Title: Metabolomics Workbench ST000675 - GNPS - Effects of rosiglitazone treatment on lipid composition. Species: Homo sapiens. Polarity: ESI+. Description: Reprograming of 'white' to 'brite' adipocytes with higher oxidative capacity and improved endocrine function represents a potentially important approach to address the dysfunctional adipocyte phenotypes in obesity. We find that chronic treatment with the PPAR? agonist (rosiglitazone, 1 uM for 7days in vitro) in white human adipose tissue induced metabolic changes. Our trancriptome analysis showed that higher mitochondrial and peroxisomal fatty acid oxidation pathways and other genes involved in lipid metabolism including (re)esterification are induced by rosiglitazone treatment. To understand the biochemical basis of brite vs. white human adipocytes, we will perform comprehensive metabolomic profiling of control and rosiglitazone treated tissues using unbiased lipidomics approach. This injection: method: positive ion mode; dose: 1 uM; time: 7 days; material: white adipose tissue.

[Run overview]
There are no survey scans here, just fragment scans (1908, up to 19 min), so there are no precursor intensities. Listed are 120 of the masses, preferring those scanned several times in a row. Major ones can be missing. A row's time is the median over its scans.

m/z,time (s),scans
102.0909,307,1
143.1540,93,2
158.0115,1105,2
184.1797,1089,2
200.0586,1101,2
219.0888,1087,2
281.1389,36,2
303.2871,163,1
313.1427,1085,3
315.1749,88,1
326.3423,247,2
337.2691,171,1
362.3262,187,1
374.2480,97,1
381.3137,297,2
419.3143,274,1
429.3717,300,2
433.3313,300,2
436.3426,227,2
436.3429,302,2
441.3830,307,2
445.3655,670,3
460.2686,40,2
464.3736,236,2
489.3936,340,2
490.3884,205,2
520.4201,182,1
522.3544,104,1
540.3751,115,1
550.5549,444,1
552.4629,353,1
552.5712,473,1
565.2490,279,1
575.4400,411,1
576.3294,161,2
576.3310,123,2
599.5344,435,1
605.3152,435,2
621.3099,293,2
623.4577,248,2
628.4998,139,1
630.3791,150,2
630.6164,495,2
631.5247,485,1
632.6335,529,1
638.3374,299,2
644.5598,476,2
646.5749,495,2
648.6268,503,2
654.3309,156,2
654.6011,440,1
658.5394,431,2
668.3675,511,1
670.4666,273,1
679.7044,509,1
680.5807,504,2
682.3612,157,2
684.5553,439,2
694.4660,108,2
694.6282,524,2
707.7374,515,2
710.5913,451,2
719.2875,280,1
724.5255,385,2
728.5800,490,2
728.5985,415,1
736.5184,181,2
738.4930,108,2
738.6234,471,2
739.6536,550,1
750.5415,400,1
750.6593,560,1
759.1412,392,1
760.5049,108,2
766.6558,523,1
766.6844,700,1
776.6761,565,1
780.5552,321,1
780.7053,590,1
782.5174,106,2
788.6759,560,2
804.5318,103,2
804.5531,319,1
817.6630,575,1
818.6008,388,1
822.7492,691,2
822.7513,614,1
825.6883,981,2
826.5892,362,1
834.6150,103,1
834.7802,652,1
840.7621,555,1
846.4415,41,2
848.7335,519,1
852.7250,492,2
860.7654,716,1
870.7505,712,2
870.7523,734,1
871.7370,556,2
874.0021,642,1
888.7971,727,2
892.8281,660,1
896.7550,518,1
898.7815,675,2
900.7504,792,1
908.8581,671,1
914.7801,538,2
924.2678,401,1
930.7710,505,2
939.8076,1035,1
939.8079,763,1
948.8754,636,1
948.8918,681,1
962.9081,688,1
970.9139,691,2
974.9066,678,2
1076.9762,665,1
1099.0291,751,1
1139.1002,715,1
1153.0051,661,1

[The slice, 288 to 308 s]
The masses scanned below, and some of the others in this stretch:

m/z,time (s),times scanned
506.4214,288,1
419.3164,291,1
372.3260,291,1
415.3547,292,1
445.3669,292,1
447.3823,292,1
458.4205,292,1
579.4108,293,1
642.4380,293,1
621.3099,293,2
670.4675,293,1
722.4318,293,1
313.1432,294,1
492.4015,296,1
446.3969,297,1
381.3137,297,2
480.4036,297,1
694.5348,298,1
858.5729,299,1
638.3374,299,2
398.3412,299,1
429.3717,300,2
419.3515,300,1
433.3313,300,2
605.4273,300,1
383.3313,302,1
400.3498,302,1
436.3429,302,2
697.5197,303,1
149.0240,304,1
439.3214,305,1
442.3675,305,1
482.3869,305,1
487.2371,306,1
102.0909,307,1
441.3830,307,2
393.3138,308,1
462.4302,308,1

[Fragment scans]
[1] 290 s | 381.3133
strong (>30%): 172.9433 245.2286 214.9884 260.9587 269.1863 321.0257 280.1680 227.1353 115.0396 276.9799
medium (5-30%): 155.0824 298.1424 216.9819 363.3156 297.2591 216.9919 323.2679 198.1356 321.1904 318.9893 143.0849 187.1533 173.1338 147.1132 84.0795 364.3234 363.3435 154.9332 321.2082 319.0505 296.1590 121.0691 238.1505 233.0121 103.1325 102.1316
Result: By mass alone: 173.1338 C13H17+, 115.0396 C5H7O3+. No confident formula. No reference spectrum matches.

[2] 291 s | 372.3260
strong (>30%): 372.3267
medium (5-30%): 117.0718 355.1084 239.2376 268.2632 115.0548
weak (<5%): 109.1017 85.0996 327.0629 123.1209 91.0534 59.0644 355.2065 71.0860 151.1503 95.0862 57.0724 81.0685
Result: By mass alone: 115.0548 C9H7+, 109.1017 C8H13+, 95.0862 C7H11+, 71.0860 C5H11+. No confident formula. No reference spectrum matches.

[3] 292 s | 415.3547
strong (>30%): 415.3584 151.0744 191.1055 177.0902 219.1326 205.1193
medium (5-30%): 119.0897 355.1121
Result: The ion is C28H47O2+. Confidence 0.99.
Assigned peaks: 415.3584 precursor | 191.1055 C12H15O2+ | 177.0902 C11H13O2+ | 151.0744 C9H11O2+
Ranked candidates for C28H46O2 [M+H]+: 0.07 CC(C)=CCCC(C)CCCC(C)CCCC1(C)CCc2cc(O)c(C)c(C)c2O1 | 0.07 CC(C)=CCCC(C)CCCC(C)CCCC1(C)CCc2c(C)c(O)cc(C)c2O1 | 0.86 none of these

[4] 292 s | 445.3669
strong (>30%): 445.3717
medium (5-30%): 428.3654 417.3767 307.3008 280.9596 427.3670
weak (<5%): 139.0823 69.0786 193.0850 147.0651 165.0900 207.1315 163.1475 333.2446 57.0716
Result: The ion is C29H49O3+. A better scan would help confirm this. Confidence 0.95.
Assigned peaks: 445.3717 precursor | 417.3767 C28H49O2+ (loss of CO) | 333.2446 C21H33O3+ | 307.3008 C21H39O+ | 193.0850 C11H13O3+ | 165.0900 C10H13O2+ | 163.1475 C12H19+
Ranked candidates for C29H48O3 [M+H]+: 0.09 CC(=O)Oc1cc(C)c2c(c1)CCC(C)(CCCC(C)CCCC(C)CCCC(C)C)O2 | 0.04 CC(=CCC1=C(C)C(=O)C2(C)OC2(C)C1=O)CCCC(C)CCCC(C)CCCC(C)C | 0.87 none of these

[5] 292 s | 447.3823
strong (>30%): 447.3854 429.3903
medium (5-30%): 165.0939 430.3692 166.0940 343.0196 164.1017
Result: Best ion formula, uncertain: C29H51O3+. This ion alone may not settle the call.

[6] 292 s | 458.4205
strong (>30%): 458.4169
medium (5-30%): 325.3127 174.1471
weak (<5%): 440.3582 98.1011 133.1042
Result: The ion is C27H56NO4+. A better scan would help confirm this.

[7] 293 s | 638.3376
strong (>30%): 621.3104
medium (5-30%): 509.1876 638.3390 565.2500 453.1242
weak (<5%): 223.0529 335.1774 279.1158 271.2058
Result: Best ion formula, uncertain: C33H54NO7P2+. Confidence 0.59.
Assigned peaks: 638.3390 precursor | 621.3104 C33H51O7P2+ (loss of NH3) | 565.2500 C29H43O7P2+ (loss of C4H11N) | 509.1876 C25H35O7P2+ | 453.1242 C21H27O7P2+
Ranked candidates for C33H50O7P2 [M+NH4]+: 0.38 CC(C)(C)c1ccc(OP2OCC3(CO2)COP(=O)(Oc2ccc(C(C)(C)C)cc2C(C)(C)C)OC3)c(C(C)(C)C)c1 | 0.62 none of these

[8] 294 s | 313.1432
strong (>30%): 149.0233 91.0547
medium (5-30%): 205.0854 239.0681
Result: [M+H]+ of C19H20O4; probably Benzyl butyl phthalate, CCCCOC(=O)c1ccccc1C(=O)OCc1ccccc1 or a near isomer. Confidence 0.81. Class: Benzene and substituted derivatives.
Assigned peaks: 205.0854 C12H13O3+ | 149.0233 C8H5O3+ | 91.0547 C7H7+
Ranked candidates for C19H20O4 [M+H]+: 0.45 Benzyl butyl phthalate, CCCCOC(=O)c1ccccc1C(=O)OCc1ccccc1 | 0.55 none of these

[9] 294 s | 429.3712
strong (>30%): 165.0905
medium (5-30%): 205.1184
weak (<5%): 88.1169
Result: Best ion formula, uncertain: C29H49O2+. Confidence 0.60.
Assigned peaks: 165.0905 C10H13O2+
Ranked candidates for C29H48O2 [M+H]+: 0.26 Cc1c(C)c2c(c(C)c1O)CCC(C)(C=CCC(C)CCCC(C)CCCC(C)C)O2 | 0.03 C=C(C)C(CCC(C)CCCC(C)C)CCC1(C)CCc2c(C)c(O)c(C)c(C)c2O1 | 0.03 Cc1c(C)c2c(c(C)c1O)CCC(C)(CCCC(C)CCCC(C)CCC1CC1C)O2 | 0.68 none of these

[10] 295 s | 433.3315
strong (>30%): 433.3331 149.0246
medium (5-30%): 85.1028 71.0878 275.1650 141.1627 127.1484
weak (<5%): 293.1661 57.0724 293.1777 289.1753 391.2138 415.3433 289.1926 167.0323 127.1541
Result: Likely formula C27H44O4 ([M+H]+, ion C27H45O4+). Confidence 0.98. Class: Benzene and substituted derivatives.
Assigned peaks: 433.3331 precursor | 293.1777 C17H25O4+ | 275.1650 C17H23O3+ | 149.0246 C8H5O3+ | 141.1627 C10H21+ | 127.1484 C9H19+ | 85.1028 C6H13+

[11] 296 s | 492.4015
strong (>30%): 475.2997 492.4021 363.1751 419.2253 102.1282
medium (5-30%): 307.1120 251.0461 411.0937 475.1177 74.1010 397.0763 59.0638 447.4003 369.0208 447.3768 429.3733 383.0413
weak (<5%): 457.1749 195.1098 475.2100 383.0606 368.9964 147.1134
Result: Best ion formula, uncertain: C30H54NO4+. The call may need more than this one scan. Much of the strong signal is not assigned to this ion.

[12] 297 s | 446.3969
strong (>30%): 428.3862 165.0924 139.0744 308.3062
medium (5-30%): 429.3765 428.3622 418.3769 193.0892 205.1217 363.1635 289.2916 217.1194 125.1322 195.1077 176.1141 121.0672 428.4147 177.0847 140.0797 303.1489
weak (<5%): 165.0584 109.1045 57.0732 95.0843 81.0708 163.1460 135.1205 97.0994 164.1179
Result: Best ion formula, uncertain: C29H52NO2+. This ion alone may not settle the call. Confidence 0.58.
Assigned peaks: 429.3765 C29H49O2+ (loss of NH3) | 428.3862 C29H50NO+ (loss of H2O) | 289.2916 C21H37+ | 205.1217 C13H17O2+ | 165.0924 C10H13O2+ | 139.0744 C8H11O2+ | 125.1322 C9H17+ | 95.0843 C7H11+

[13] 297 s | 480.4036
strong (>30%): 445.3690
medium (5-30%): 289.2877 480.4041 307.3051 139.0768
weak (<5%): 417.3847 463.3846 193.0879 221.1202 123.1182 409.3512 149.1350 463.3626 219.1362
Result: Best ion formula, uncertain: C29H54NO4+. This ion alone may not settle the call. Confidence 0.75.
Assigned peaks: 480.4041 precursor | 445.3690 C29H49O3+ (loss of H2O + NH3) | 289.2877 C21H37+ | 193.0879 C11H13O3+ | 139.0768 C8H11O2+

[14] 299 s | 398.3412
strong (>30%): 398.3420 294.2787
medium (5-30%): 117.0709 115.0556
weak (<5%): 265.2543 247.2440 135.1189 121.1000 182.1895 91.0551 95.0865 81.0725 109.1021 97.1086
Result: The ion is C27H44NO+. Confidence 1.00.
Assigned peaks: 398.3420 precursor | 294.2787 C19H36NO+ | 265.2543 C18H33O+ | 247.2440 C18H31+ | 117.0709 C9H9+ | 115.0556 C9H7+

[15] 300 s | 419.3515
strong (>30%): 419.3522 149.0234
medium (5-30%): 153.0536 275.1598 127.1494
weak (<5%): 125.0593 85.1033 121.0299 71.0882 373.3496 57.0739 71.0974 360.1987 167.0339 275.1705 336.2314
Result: Best ion formula, uncertain: C27H47O3+. The call may need more than this one scan.

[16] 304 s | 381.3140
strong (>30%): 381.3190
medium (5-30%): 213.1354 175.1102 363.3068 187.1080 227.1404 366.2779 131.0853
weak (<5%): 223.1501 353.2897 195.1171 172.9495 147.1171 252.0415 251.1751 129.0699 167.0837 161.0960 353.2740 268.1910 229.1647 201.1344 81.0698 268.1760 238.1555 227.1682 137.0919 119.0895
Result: The ion is C27H41O+. This ion alone may not settle the call.

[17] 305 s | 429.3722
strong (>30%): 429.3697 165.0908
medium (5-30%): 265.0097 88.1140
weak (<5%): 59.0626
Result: Best ion formula, uncertain: C29H49O2+. Confidence 0.79.
Assigned peaks: 429.3697 precursor | 165.0908 C10H13O2+

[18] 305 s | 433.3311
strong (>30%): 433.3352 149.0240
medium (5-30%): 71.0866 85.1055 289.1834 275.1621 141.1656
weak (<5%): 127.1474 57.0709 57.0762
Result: Likely formula C27H44O4 ([M+H]+, ion C27H45O4+). Confidence 0.99. Class: Benzene and substituted derivatives.
Assigned peaks: 433.3352 precursor | 149.0240 C8H5O3+ | 141.1656 C10H21+ | 127.1474 C9H19+ | 71.0866 C5H11+ | 57.0709 C4H9+

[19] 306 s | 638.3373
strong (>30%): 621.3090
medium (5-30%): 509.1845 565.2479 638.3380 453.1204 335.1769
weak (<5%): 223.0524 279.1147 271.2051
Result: Best ion formula, uncertain: C33H54NO7P2+. Confidence 0.59.
Assigned peaks: 638.3380 precursor | 621.3090 C33H51O7P2+ (loss of NH3) | 565.2479 C29H43O7P2+ (loss of C4H11N) | 509.1845 C25H35O7P2+ | 453.1204 C21H27O7P2+
Ranked candidates for C33H50O7P2 [M+NH4]+: 0.38 CC(C)(C)c1ccc(OP2OCC3(CO2)COP(=O)(Oc2ccc(C(C)(C)C)cc2C(C)(C)C)OC3)c(C(C)(C)C)c1 | 0.62 none of these

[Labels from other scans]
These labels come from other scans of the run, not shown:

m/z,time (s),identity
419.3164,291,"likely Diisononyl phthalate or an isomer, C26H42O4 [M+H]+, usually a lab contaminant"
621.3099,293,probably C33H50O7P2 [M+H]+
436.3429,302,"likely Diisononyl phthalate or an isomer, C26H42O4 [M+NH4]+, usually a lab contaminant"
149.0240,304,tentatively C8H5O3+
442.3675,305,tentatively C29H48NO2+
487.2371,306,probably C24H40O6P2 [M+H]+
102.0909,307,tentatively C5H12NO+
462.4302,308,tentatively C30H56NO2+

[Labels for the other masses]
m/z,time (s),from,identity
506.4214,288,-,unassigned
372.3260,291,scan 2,unassigned
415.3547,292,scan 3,C28H47O2+
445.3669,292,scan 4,probably C29H49O3+
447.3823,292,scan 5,tentatively C29H51O3+
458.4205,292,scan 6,probably C27H56NO4+
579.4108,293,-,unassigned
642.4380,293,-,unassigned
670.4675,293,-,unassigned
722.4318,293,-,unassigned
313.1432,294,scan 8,"likely Benzyl butyl phthalate or an isomer, C19H20O4 [M+H]+, usually a lab contaminant"
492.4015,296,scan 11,tentatively C30H54NO4+ (the spectrum may be mixed)
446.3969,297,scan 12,tentatively C29H52NO2+
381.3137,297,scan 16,probably C27H41O+
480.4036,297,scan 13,tentatively C29H54NO4+
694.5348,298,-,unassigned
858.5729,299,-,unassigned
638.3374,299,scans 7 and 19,tentatively C33H54NO7P2+
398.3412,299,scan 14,C27H44NO+
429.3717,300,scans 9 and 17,tentatively C29H49O2+
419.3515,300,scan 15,tentatively C27H47O3+
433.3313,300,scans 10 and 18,probably C27H44O4 [M+H]+
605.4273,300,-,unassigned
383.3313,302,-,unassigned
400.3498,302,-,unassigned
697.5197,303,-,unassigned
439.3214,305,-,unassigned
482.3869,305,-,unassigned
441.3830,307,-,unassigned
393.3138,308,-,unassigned